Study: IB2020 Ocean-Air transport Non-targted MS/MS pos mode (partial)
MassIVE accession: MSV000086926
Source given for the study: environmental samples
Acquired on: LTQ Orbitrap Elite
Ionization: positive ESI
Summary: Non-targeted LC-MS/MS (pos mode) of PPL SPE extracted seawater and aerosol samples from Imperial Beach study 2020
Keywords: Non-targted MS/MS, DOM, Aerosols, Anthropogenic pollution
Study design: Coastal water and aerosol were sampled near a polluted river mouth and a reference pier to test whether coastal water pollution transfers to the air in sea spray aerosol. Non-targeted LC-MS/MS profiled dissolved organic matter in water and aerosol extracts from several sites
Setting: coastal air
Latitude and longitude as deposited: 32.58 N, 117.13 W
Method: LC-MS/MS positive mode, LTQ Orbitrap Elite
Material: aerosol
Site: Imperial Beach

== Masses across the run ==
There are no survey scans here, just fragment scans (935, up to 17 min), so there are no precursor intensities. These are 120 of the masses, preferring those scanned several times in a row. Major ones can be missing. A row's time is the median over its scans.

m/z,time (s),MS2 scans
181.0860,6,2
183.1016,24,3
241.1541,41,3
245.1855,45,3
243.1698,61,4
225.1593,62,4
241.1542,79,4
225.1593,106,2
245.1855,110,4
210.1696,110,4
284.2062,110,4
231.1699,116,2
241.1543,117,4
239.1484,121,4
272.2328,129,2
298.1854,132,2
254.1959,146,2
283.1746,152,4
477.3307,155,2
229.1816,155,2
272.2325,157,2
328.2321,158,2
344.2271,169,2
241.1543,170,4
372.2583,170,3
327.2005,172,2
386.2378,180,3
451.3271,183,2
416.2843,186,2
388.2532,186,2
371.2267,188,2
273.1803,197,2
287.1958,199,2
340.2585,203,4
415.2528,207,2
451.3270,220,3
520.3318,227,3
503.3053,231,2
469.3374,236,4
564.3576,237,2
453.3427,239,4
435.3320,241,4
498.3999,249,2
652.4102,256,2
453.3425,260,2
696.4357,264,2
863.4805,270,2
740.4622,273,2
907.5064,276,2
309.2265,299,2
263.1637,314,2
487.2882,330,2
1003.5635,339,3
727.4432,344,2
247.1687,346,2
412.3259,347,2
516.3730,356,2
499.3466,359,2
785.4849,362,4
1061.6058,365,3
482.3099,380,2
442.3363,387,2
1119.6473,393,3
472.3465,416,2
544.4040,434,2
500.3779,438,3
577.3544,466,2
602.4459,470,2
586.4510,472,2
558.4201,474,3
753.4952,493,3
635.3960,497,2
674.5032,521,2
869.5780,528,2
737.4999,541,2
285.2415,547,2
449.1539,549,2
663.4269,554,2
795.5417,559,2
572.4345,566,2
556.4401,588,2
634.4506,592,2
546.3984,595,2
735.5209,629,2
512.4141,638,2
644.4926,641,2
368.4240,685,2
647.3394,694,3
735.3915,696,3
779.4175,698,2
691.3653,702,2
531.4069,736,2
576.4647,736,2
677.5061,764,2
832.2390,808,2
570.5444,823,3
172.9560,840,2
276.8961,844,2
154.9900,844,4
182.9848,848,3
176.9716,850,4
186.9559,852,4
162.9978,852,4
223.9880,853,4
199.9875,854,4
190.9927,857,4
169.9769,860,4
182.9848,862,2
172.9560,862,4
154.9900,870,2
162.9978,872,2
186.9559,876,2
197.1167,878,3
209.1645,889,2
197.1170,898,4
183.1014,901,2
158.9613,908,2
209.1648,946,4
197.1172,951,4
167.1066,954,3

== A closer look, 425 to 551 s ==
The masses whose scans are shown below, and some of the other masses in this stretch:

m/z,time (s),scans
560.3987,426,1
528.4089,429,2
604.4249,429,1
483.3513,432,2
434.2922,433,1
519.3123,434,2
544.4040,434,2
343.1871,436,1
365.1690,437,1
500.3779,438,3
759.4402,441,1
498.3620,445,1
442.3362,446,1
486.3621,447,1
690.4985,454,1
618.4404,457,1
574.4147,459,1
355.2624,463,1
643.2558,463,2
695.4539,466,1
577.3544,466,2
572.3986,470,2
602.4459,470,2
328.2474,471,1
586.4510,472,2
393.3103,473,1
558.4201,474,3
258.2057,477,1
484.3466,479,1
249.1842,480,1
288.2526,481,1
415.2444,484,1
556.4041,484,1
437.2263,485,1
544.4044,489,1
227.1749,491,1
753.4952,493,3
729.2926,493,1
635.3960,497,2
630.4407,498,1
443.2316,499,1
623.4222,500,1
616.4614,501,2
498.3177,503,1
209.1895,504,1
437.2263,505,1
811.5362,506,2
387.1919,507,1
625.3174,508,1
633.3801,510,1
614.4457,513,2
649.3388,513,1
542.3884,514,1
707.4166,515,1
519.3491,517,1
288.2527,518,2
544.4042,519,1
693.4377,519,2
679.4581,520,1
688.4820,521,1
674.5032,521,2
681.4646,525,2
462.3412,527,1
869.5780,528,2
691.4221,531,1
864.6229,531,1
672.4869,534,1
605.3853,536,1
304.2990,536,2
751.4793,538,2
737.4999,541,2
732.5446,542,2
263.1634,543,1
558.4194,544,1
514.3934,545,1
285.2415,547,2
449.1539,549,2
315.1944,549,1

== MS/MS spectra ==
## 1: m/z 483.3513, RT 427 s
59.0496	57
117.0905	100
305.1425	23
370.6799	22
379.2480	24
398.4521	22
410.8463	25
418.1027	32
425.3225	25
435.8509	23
Tentatively PPG (8), CC(O)COC(C)COC(C)COC(C)COC(C)COC(C)COC(C)COC(C)CO (C24H50O9, [M+H]+).

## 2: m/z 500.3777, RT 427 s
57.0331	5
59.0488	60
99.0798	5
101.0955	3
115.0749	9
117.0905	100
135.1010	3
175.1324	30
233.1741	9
[M+NH4]+ of C24H50O9, probably PPG (8), CC(O)COC(C)COC(C)COC(C)COC(C)COC(C)COC(C)COC(C)CO. Likely class: Organooxygen compounds.
Structure candidates for C24H50O9 [M+NH4]+, most likely first: 0.72 PPG (8), CC(O)COC(C)COC(C)COC(C)COC(C)COC(C)COC(C)COC(C)CO | 0.06 CC(O)COC(C)COC(C)COC(C)COCC(C)OCC(C)OCC(C)OCC(C)O | 0.22 none of these
Assigned peaks: 57.0331 = C3H5O+ | 59.0488 = C3H7O+ | 99.0798 = C6H11O+ | 115.0749 = C6H11O2+ | 117.0905 = C6H13O2+ | 175.1324 = C9H19O3+ | 233.1741 = C12H25O4+

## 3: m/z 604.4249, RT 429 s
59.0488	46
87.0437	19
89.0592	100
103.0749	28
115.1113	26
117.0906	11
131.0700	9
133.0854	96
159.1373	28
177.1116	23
Likely formula C28H58O12 ([M+NH4]+, ion C28H62NO12+).
Structure candidates for C28H58O12 [M+NH4]+, most likely first: 0.09 CC(CO)OCC(C)OCC(C)OCC(C)OCC(C)OCC(C)OCCOCCOCCOCCOCCO (in silico) | 0.04 CC(O)COC(C)COC(C)COC(C)COC(C)COC(C)COCCOCCOCCOCCOCCO (in silico) | 0.87 none of these
Assigned peaks: 59.0488 = C3H7O+ | 87.0437 = C4H7O2+ | 89.0592 = C4H9O2+ | 103.0749 = C5H11O2+ | 115.1113 = C7H15O+ | 117.0906 = C6H13O2+ | 131.0700 = C6H11O3+ | 133.0854 = C6H13O3+ | 159.1373 = C9H19O2+ | 177.1116 = C8H17O4+

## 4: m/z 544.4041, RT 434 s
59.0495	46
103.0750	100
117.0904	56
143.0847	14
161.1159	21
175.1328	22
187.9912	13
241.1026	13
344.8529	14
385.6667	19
Tentative composition C26H58NO10+.
Assigned peaks: 59.0495 = C3H7O+ | 103.0750 = C5H11O2+ | 117.0904 = C6H13O2+ | 143.0847 = C11H11+ | 161.1159 = C8H17O3+ | 175.1328 = C9H19O3+

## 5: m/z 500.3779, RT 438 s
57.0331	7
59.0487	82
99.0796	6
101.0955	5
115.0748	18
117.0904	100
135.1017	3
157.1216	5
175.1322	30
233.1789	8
[M+NH4]+ of C24H50O9, probably PPG (8), CC(O)COC(C)COC(C)COC(C)COC(C)COC(C)COC(C)COC(C)CO.
Structure candidates for C24H50O9 [M+NH4]+, most likely first: 0.72 PPG (8), CC(O)COC(C)COC(C)COC(C)COC(C)COC(C)COC(C)COC(C)CO | 0.06 CC(O)COC(C)COC(C)COC(C)COCC(C)OCC(C)OCC(C)OCC(C)O | 0.22 none of these
Assigned peaks: 57.0331 = C3H5O+ | 59.0487 = C3H7O+ | 99.0796 = C6H11O+ | 101.0955 = C6H13O+ | 115.0748 = C6H11O2+ | 117.0904 = C6H13O2+ | 157.1216 = C9H17O2+ | 175.1322 = C9H19O3+

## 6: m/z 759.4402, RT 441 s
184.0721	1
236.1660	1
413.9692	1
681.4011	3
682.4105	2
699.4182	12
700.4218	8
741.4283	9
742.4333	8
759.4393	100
Mass differences fit H2O to 741.4283, C2H4O2 to 699.4182.

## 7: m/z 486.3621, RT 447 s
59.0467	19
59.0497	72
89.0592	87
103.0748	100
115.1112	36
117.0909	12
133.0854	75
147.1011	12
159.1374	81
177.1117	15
Likely formula C23H48O9 ([M+NH4]+, ion C23H52NO9+). Likely class: Organooxygen compounds.
Assigned peaks: 59.0497 = C3H7O+ | 89.0592 = C4H9O2+ | 103.0748 = C5H11O2+ | 115.1112 = C7H15O+ | 117.0909 = C6H13O2+ | 133.0854 = C6H13O3+ | 147.1011 = C7H15O3+ | 159.1374 = C9H19O2+ | 177.1117 = C8H17O4+

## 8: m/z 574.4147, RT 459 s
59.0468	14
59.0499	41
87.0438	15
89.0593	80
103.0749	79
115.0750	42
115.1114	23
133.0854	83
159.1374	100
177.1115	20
Likely formula C27H56O11 ([M+NH4]+, ion C27H60NO11+). Likely class: Organooxygen compounds.
Assigned peaks: 59.0499 = C3H7O+ | 87.0438 = C4H7O2+ | 89.0593 = C4H9O2+ | 103.0749 = C5H11O2+ | 115.0750 = C6H11O2+ | 115.1114 = C7H15O+ | 133.0854 = C6H13O3+ | 159.1374 = C9H19O2+ | 177.1115 = C8H17O4+

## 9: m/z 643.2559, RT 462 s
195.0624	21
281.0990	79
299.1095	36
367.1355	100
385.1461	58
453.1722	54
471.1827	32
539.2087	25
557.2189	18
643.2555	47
[M+Na]+ of C28H44O15, probably CC(O)CC(=O)OC(C)CC(=O)OC(C)CC(=O)OC(C)CC(=O)OC(C)CC(=O)OC(C)CC(=O)OC(C)CC(=O)O. Likely class: Carboxylic acids and derivatives.
Structure candidates for C28H44O15 [M+Na]+, most likely first: 0.80 CC(O)CC(=O)OC(C)CC(=O)OC(C)CC(=O)OC(C)CC(=O)OC(C)CC(=O)OC(C)CC(=O)OC(C)CC(=O)O | 0.20 none of these
Assigned peaks: 195.0624 = C8H12NaO4+ | 281.0990 = C12H18NaO6+ | 299.1095 = C12H20NaO7+ | 367.1355 = C16H24NaO8+ | 385.1461 = C16H26NaO9+ | 453.1722 = C20H30NaO10+ | 471.1827 = C20H32NaO11+ | 539.2087 = C24H36NaO12+ | 557.2189 = C24H38NaO13+ (loss of C4H6O2) | 643.2555 = precursor

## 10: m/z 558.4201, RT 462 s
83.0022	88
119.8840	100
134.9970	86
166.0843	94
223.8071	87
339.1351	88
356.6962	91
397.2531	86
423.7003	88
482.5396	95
Ion formula C27H60NO10+; adduct and structure open. This scan alone may not settle the call. Some main peaks are unassigned, so the spectrum may be mixed.

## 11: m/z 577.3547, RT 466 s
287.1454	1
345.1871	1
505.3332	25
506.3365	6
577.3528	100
Likely formula C27H54O11 ([M+Na]+, ion C27H54NaO11+).
Structure candidates for C27H54O11 [M+Na]+, most likely first: 0.29 CC(O)COC(C)COC(C)COC(C)COC(C)COC(C)COC(C)COC(C)COCCC(=O)O | 0.27 CCCCCCCCOCCOCCOCCOCCOCCOCCOCCOCCOCCC(=O)O | 0.44 none of these
Assigned peaks: 287.1454 = C12H24NaO6+ | 345.1871 = C15H30NaO7+ | 505.3332 = C24H50NaO9+ (loss of C3H4O2) | 577.3528 = precursor

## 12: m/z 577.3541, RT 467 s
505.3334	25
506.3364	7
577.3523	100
Likely formula C27H54O11 ([M+Na]+, ion C27H54NaO11+). Likely class: Organooxygen compounds. This ion alone may not settle the call.
Assigned peaks: 505.3334 = C24H50NaO9+ (loss of C3H4O2) | 577.3523 = precursor

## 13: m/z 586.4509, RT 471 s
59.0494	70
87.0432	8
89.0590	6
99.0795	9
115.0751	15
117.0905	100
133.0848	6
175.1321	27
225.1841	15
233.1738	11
Tentative composition C29H64NO10+.
Assigned peaks: 59.0494 = C3H7O+ | 87.0432 = C4H7O2+ | 89.0590 = C4H9O2+ | 99.0795 = C6H11O+ | 115.0751 = C6H11O2+ | 117.0905 = C6H13O2+ | 133.0848 = C6H13O3+ | 175.1321 = C9H19O3+ | 225.1841 = C14H25O2+ | 233.1738 = C12H25O4+

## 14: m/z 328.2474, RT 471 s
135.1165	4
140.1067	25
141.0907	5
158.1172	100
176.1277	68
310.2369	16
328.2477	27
[M+H]+ of C18H33NO4; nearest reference CC(C)CC1NC(=O)CCCCCCCC(C)OC(=O)CC1O, or a close isomer.
Assigned peaks: 135.1165 = C10H15+ | 140.1067 = C8H14NO+ | 158.1172 = C8H16NO2+ | 176.1277 = C8H18NO3+ | 310.2369 = C18H32NO3+ (loss of H2O) | 328.2477 = precursor

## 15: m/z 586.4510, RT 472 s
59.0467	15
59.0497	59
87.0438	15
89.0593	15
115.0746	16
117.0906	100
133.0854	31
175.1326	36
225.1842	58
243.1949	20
Likely formula C29H60O10 ([M+NH4]+, ion C29H64NO10+).
Structure candidates for C29H60O10 [M+NH4]+, most likely first: 0.07 CCOCC(C)OCC(C)OCC(C)OCC(C)OCC(C)OCC(C)OCC(C)OCC(C)OCC(C)O | 0.07 CCOC(C)COC(C)COC(C)COC(C)COC(C)COC(C)COC(C)COC(C)COC(C)CO | 0.86 none of these
Assigned peaks: 59.0497 = C3H7O+ | 87.0438 = C4H7O2+ | 89.0593 = C4H9O2+ | 115.0746 = C6H11O2+ | 117.0906 = C6H13O2+ | 133.0854 = C6H13O3+ | 175.1326 = C9H19O3+ | 225.1842 = C14H25O2+ | 243.1949 = C14H27O3+

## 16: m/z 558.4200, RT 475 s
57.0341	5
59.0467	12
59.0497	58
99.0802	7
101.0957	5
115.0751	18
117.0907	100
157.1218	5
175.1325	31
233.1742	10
[M+NH4]+ of C27H56O10, probably PPG (9), CC(O)COC(C)COC(C)COC(C)COC(C)COC(C)COC(C)COC(C)COC(C)CO. Likely class: Organooxygen compounds.
Structure candidates for C27H56O10 [M+NH4]+, most likely first: 0.70 PPG (9), CC(O)COC(C)COC(C)COC(C)COC(C)COC(C)COC(C)COC(C)COC(C)CO | 0.30 none of these
Assigned peaks: 57.0341 = C3H5O+ | 59.0497 = C3H7O+ | 99.0802 = C6H11O+ | 101.0957 = C6H13O+ | 115.0751 = C6H11O2+ | 117.0907 = C6H13O2+ | 157.1218 = C9H17O2+ | 175.1325 = C9H19O3+ | 233.1742 = C12H25O4+

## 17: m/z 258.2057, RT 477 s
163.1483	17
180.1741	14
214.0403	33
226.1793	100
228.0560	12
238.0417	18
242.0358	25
Likely formula C14H27NO3 ([M+H]+, ion C14H28NO3+). This scan alone may not settle the call.
Assigned peaks: 163.1483 = C12H19+ | 180.1741 = C12H22N+ (loss of C2H6O3) | 226.1793 = C13H24NO2+ (loss of CH4O)

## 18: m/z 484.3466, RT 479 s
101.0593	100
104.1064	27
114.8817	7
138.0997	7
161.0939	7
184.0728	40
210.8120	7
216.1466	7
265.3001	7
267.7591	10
Fragments with one fitting formula: 104.1064 C5H14NO+, 101.0593 C5H9O2+. Commonly read as 104.1064 (choline), though other structures fit.

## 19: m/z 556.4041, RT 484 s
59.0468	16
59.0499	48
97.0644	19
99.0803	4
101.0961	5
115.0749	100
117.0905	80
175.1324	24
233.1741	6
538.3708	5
Likely formula C27H54O10 ([M+NH4]+, ion C27H58NO10+).
Assigned peaks: 59.0499 = C3H7O+ | 97.0644 = C6H9O+ | 99.0803 = C6H11O+ | 101.0961 = C6H13O+ | 115.0749 = C6H11O2+ | 117.0905 = C6H13O2+ | 175.1324 = C9H19O3+ | 233.1741 = C12H25O4+

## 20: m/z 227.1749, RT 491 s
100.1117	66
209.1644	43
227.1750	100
Likely formula C12H22N2O2 ([M+H]+, ion C12H23N2O2+).
Structure candidates for C12H22N2O2 [M+H]+, most likely first: 0.38 1,8-diazacyclotetradecane-2,7-dione, O=C1CCCCC(=O)NCCCCCCN1 | 0.62 none of these
Assigned peaks: 100.1117 = C6H14N+ | 209.1644 = C12H21N2O+ (loss of H2O) | 227.1750 = precursor

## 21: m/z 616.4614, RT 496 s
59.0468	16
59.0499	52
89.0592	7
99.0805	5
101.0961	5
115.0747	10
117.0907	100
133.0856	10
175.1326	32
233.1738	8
Tentatively PPG (10), CC(O)COC(C)COC(C)COC(C)COC(C)COC(C)COC(C)COC(C)COC(C)COC(C)CO (C30H62O11, [M+NH4]+).
Structure candidates for C30H62O11 [M+NH4]+, most likely first: 0.65 PPG (10), CC(O)COC(C)COC(C)COC(C)COC(C)COC(C)COC(C)COC(C)COC(C)COC(C)CO | 0.07 CC(O)COC(C)COC(C)COC(C)COC(C)COCC(C)OCC(C)OCC(C)OCC(C)OCC(C)O | 0.28 none of these
Assigned peaks: 59.0499 = C3H7O+ | 89.0592 = C4H9O2+ | 99.0805 = C6H11O+ | 101.0961 = C6H13O+ | 115.0747 = C6H11O2+ | 117.0907 = C6H13O2+ | 133.0856 = C6H13O3+ | 175.1326 = C9H19O3+ | 233.1738 = C12H25O4+

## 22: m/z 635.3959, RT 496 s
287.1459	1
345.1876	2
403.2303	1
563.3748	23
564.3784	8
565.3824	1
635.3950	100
Likely formula C30H60O12 ([M+Na]+, ion C30H60NaO12+). This ion alone may not settle the call.
Assigned peaks: 287.1459 = C12H24NaO6+ | 345.1876 = C15H30NaO7+ | 563.3748 = C27H56NaO10+ (loss of C3H4O2) | 635.3950 = precursor

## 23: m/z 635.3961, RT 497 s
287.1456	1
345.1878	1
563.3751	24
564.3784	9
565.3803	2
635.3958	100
Likely formula C30H60O12 ([M+Na]+, ion C30H60NaO12+). This ion alone may not settle the call.
Assigned peaks: 287.1456 = C12H24NaO6+ | 345.1878 = C15H30NaO7+ | 563.3751 = C27H56NaO10+ (loss of C3H4O2) | 635.3958 = precursor

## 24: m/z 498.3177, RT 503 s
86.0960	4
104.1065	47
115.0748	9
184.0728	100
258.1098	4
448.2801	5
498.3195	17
Tentatively the lipid LPC 15:0;O (C23H48NO8P, [M+H]+).
Assigned peaks: 104.1065 = C5H14NO+ | 115.0748 = C6H11O2+ | 184.0728 = C5H15NO4P+ | 448.2801 = C22H43NO6P+ | 498.3195 = precursor

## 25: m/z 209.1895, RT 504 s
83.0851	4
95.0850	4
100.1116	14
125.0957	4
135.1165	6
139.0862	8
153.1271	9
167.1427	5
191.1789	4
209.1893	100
Ion formula C14H25O+; adduct and structure open. This scan alone may not settle the call.
Assigned peaks: 83.0851 = C6H11+ | 95.0850 = C7H11+ | 125.0957 = C8H13O+ (loss of C6H12) | 135.1165 = C10H15+ (loss of C4H10O) | 153.1271 = C10H17O+ (loss of C4H8) | 167.1427 = C11H19O+ (loss of C3H6) | 191.1789 = C14H23+ (loss of H2O) | 209.1893 = precursor

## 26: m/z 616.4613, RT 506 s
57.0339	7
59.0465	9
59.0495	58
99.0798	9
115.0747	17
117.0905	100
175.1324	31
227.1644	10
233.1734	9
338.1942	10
Tentatively PPG (10), CC(O)COC(C)COC(C)COC(C)COC(C)COC(C)COC(C)COC(C)COC(C)COC(C)CO (C30H62O11, [M+NH4]+). Likely class: Organooxygen compounds.
Structure candidates for C30H62O11 [M+NH4]+, most likely first: 0.65 PPG (10), CC(O)COC(C)COC(C)COC(C)COC(C)COC(C)COC(C)COC(C)COC(C)COC(C)CO | 0.07 CC(O)COC(C)COC(C)COC(C)COC(C)COCC(C)OCC(C)OCC(C)OCC(C)OCC(C)O | 0.28 none of these
Assigned peaks: 57.0339 = C3H5O+ | 59.0495 = C3H7O+ | 99.0798 = C6H11O+ | 115.0747 = C6H11O2+ | 117.0905 = C6H13O2+ | 175.1324 = C9H19O3+ | 227.1644 = C13H23O3+ | 233.1734 = C12H25O4+ | 338.1942 = C18H28NO5+

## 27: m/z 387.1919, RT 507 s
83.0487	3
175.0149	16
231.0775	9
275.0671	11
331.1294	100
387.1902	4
Tentative composition C21H32KO4+. This ion alone may not settle the call.
Assigned peaks: 175.0149 = C8H8KO2+ | 231.0775 = C12H16KO2+ | 275.0671 = C13H16KO4+ | 331.1294 = C17H24KO4+ (loss of C4H8) | 387.1902 = precursor

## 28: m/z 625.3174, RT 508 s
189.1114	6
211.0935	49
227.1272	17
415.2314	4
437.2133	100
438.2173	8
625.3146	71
Tentative composition C30H50NaO12+.
Assigned peaks: 189.1114 = C9H17O4+ | 211.0935 = C9H16NaO4+ | 227.1272 = C12H19O4+ | 415.2314 = C21H35O8+ | 437.2133 = C21H34NaO8+ | 625.3146 = precursor

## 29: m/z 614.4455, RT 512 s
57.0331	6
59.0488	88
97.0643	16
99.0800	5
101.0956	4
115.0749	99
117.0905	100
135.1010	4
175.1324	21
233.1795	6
Likely formula C30H60O11 ([M+NH4]+, ion C30H64NO11+). Likely class: Organooxygen compounds.
Assigned peaks: 57.0331 = C3H5O+ | 59.0488 = C3H7O+ | 97.0643 = C6H9O+ | 99.0800 = C6H11O+ | 115.0749 = C6H11O2+ | 117.0905 = C6H13O2+ | 175.1324 = C9H19O3+

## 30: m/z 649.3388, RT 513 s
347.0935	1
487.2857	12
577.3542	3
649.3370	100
Tentative composition C29H54NaO14+.
Assigned peaks: 347.0935 = C12H20NaO10+ | 487.2857 = C23H44NaO9+ | 577.3542 = C27H54NaO11+ (loss of C2O3) | 649.3370 = precursor

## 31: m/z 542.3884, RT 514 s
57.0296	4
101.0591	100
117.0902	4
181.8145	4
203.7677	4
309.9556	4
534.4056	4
Likely formula C26H52O10 ([M+NH4]+, ion C26H56NO10+). Likely class: Carboxylic acids and derivatives.
Assigned peaks: 101.0591 = C5H9O2+ | 117.0902 = C6H13O2+

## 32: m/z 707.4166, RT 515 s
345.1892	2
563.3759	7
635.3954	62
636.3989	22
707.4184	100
Likely formula C33H64O14 ([M+Na]+, ion C33H64NaO14+). Likely class: Carboxylic acids and derivatives. This ion alone may not settle the call.
Assigned peaks: 635.3954 = C30H60NaO12+ (loss of C3H4O2) | 707.4184 = precursor

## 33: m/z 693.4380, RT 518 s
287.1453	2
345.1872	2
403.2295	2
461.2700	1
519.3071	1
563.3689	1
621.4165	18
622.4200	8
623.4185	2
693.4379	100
Likely formula C33H66O13 ([M+Na]+, ion C33H66NaO13+). This ion alone may not settle the call.
Assigned peaks: 287.1453 = C12H24NaO6+ | 345.1872 = C15H30NaO7+ | 403.2295 = C18H36NaO8+ | 621.4165 = C30H62NaO11+ (loss of C3H4O2) | 693.4379 = precursor

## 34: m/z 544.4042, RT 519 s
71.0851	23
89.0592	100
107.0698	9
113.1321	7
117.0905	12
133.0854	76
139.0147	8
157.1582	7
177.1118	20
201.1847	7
Tentatively CCCCCCCCOCCOCCOCCOCCOCCOCCOCCOCCOCCO (C26H54O10, [M+NH4]+). Likely class: Organooxygen compounds.
Structure candidates for C26H54O10 [M+NH4]+, most likely first: 0.56 CCCCCCCCOCCOCCOCCOCCOCCOCCOCCOCCOCCO | 0.07 CCCCC(CC)COCCOCCOCCOCCOCCOCCOCCOCCOCCO | 0.37 none of these
Assigned peaks: 71.0851 = C5H11+ | 89.0592 = C4H9O2+ | 107.0698 = C4H11O3+ | 113.1321 = C8H17+ | 117.0905 = C6H13O2+ | 133.0854 = C6H13O3+ | 157.1582 = C10H21O+ | 177.1118 = C8H17O4+ | 201.1847 = C12H25O2+

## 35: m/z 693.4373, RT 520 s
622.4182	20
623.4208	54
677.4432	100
Ion formula C33H66NaO13+; adduct and structure open. This ion alone may not settle the call.

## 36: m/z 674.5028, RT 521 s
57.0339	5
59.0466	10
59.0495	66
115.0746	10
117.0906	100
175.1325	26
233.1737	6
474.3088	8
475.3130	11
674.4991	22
[M+NH4]+ of C33H68O12, probably PPG (11), CC(O)COC(C)COC(C)COC(C)COC(C)COC(C)COC(C)COC(C)COC(C)COC(C)COC(C)CO. Likely class: Organooxygen compounds.
Structure candidates for C33H68O12 [M+NH4]+, most likely first: 0.87 PPG (11), CC(O)COC(C)COC(C)COC(C)COC(C)COC(C)COC(C)COC(C)COC(C)COC(C)COC(C)CO | 0.13 none of these
Assigned peaks: 57.0339 = C3H5O+ | 59.0495 = C3H7O+ | 115.0746 = C6H11O2+ | 117.0906 = C6H13O2+ | 175.1325 = C9H19O3+ | 233.1737 = C12H25O4+ | 674.4991 = precursor

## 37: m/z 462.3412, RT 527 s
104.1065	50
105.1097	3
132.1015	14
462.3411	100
Tentatively LDGCC 14:0, CCCCCCCCCCCCCC(=O)OCC(O)COC(OCC[N+](C)(C)C)C(=O)[O-] or a related isomer (C24H47NO7, [M+H]+).
Assigned peaks: 104.1065 = C5H14NO+ | 132.1015 = C6H14NO2+ | 462.3411 = precursor

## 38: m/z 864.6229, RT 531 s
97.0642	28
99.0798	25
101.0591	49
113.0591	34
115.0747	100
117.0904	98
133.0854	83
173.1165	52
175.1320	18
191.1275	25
Likely formula C42H86O16 ([M+NH4]+, ion C42H90NO16+).
Assigned peaks: 97.0642 = C6H9O+ | 99.0798 = C6H11O+ | 101.0591 = C5H9O2+ | 113.0591 = C6H9O2+ | 115.0747 = C6H11O2+ | 117.0904 = C6H13O2+ | 133.0854 = C6H13O3+ | 173.1165 = C9H17O3+ | 175.1320 = C9H19O3+ | 191.1275 = C9H19O4+

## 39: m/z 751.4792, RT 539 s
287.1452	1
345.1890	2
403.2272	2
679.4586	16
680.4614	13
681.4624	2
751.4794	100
Likely formula C36H72O14 ([M+Na]+, ion C36H72NaO14+). Likely class: Organooxygen compounds. This ion alone may not settle the call.
Assigned peaks: 287.1452 = C12H24NaO6+ | 345.1890 = C17H29O7+ | 751.4794 = precursor

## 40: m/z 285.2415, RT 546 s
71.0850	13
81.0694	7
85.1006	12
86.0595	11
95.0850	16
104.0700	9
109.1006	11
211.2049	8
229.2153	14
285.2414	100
Tentatively the lipid MG 14:0 (C17H34O4, [M+H-H2O]+).
Assigned peaks: 71.0850 = C5H11+ | 81.0694 = C6H9+ | 85.1006 = C6H13+ | 95.0850 = C7H11+ | 109.1006 = C8H13+ | 211.2049 = C14H27O+ (loss of C3H6O2) | 229.2153 = C14H29O2+ (loss of C3H4O) | 285.2414 = precursor

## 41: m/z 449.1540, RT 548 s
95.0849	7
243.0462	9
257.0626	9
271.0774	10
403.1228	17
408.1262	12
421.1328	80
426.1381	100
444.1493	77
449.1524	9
Fragments with one fitting formula: 95.0849 C7H11+.

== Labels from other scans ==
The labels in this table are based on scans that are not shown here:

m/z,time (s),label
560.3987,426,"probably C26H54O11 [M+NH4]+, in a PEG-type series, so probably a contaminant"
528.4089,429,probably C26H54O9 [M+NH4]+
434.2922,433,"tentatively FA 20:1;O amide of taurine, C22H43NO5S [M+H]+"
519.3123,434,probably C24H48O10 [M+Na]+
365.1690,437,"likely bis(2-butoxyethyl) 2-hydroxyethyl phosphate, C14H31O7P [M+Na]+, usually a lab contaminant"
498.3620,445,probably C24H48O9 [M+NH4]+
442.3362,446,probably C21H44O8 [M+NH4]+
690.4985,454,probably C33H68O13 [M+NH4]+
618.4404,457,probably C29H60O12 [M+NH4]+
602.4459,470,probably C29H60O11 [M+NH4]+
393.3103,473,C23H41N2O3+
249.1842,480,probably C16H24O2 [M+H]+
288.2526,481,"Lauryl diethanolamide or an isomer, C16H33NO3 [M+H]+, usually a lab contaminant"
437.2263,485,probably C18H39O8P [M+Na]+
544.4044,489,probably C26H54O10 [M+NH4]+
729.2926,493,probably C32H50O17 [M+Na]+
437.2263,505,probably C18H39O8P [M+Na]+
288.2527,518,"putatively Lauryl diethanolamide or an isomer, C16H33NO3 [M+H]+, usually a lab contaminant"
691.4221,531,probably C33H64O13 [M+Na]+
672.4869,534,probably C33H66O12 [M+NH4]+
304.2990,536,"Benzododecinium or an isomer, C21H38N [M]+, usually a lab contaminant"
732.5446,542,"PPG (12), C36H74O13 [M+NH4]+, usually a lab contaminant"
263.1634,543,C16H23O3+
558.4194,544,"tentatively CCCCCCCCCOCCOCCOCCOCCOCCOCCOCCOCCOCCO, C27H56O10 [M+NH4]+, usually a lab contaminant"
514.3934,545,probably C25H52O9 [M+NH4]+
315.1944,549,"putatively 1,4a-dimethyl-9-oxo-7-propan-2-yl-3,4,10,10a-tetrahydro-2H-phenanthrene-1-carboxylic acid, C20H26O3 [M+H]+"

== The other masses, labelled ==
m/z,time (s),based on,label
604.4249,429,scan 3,"probably C28H58O12 [M+NH4]+, in a PEG-type series, so probably a contaminant"
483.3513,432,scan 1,"tentatively PPG (8), C24H50O9 [M+H]+, usually a lab contaminant"
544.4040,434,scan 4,tentatively C26H58NO10+
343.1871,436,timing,"probably [M+H]+ of the molecule that gives 365.1690 (likely bis(2-butoxyethyl) 2-hydroxyethyl phosphate), usually a lab contaminant"
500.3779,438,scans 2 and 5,"likely PPG (8), C24H50O9 [M+NH4]+, usually a lab contaminant"
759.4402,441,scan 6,unlabelled
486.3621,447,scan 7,probably C23H48O9 [M+NH4]+
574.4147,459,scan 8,probably C27H56O11 [M+NH4]+
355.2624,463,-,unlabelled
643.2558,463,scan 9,"likely CC(O)CC(=O)OC(C)CC(=O)OC(C)CC(=O)OC(C)CC(=O)OC(C)CC(=O)OC(C)CC(=O)OC(C)CC(=O)O, C28H44O15 [M+Na]+, usually a lab contaminant"
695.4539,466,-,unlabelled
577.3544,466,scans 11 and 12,probably C27H54O11 [M+Na]+
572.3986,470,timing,probably [M+NH4]+ of the molecule that gives 577.3544 (C27H54O11)
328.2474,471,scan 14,"tentatively CC(C)CC1NC(=O)CCCCCCCC(C)OC(=O)CC1O or an isomer, C18H33NO4 [M+H]+"
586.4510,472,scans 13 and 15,probably C29H60O10 [M+NH4]+
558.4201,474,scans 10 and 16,"likely PPG (9), C27H56O10 [M+NH4]+, usually a lab contaminant"
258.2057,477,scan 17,probably C14H27NO3 [M+H]+
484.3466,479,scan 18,unlabelled
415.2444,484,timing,probably [M+H]+ of the molecule that gives 437.2263 (C18H39O8P)
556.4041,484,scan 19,probably C27H54O10 [M+NH4]+
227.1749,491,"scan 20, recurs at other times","probably C12H22N2O2 [M+H]+ (perhaps background, or a peak's tail)"
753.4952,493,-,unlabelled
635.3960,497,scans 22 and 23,probably C30H60O12 [M+Na]+
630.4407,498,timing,probably [M+NH4]+ of the molecule that gives 635.3960 (C30H60O12)
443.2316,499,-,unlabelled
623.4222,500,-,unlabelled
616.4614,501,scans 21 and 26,"tentatively PPG (10), C30H62O11 [M+NH4]+, usually a lab contaminant"
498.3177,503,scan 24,"tentatively LPC 15:0;O, C23H48NO8P [M+H]+"
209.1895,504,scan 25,probably C14H25O+
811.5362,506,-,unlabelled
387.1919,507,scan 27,tentatively C21H32KO4+
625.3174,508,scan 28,tentatively C30H50NaO12+
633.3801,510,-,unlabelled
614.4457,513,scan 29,probably C30H60O11 [M+NH4]+
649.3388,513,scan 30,tentatively C29H54NaO14+
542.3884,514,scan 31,probably C26H52O10 [M+NH4]+
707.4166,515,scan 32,probably C33H64O14 [M+Na]+
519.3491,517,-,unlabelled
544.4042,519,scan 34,"tentatively CCCCCCCCOCCOCCOCCOCCOCCOCCOCCOCCOCCO, C26H54O10 [M+NH4]+, usually a lab contaminant"
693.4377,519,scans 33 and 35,probably C33H66O13 [M+Na]+
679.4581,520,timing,"probably [M+Na]+ of the molecule that gives 674.5032 (likely PPG (11)), usually a lab contaminant"
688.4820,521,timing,probably [M+NH4]+ of the molecule that gives 693.4377 (C33H66O13)
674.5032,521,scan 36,"likely PPG (11), C33H68O12 [M+NH4]+, usually a lab contaminant"
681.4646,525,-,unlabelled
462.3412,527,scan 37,"tentatively LDGCC 14:0 or an isomer, C24H47NO7 [M+H]+"
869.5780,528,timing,probably [M+Na]+ of the molecule that gives 864.6229 (C42H86O16)
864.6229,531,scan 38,probably C42H86O16 [M+NH4]+
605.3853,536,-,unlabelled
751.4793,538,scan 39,probably C36H72O14 [M+Na]+
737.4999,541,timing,"probably [M+Na]+ of the molecule that gives 732.5446 (PPG (12)), usually a lab contaminant"
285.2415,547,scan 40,"tentatively MG 14:0, C17H34O4 [M+H-H2O]+"
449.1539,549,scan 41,unlabelled

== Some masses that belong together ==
- At 437 s, 2 masses probably come from one molecule, likely bis(2-butoxyethyl) 2-hydroxyethyl phosphate (C14H31O7P), usually a lab contaminant: 365.1690 [M+Na]+ and 343.1871 [M+H]+.
- At 466 s, 2 masses probably come from one molecule, C27H54O11: 577.3544 [M+Na]+ and 572.3986 [M+NH4]+.
- At 485 s, 2 masses probably come from one molecule, C18H39O8P: 437.2263 [M+Na]+ and 415.2444 [M+H]+.
- At 497 s, 2 masses probably come from one molecule, C30H60O12: 635.3960 [M+Na]+ and 630.4407 [M+NH4]+.
- At 519 s, 2 masses probably come from one molecule, C33H66O13: 693.4377 [M+Na]+ and 688.4820 [M+NH4]+.
- At 521 s, 2 masses probably come from one molecule, likely PPG (11) (C33H68O12), usually a lab contaminant: 674.5032 [M+NH4]+ and 679.4581 [M+Na]+.
- At 531 s, 2 masses probably come from one molecule, C42H86O16: 864.6229 [M+NH4]+ and 869.5780 [M+Na]+.
- At 542 s, 2 masses probably come from one molecule, PPG (12) (C36H74O13), usually a lab contaminant: 732.5446 [M+NH4]+ and 737.4999 [M+Na]+.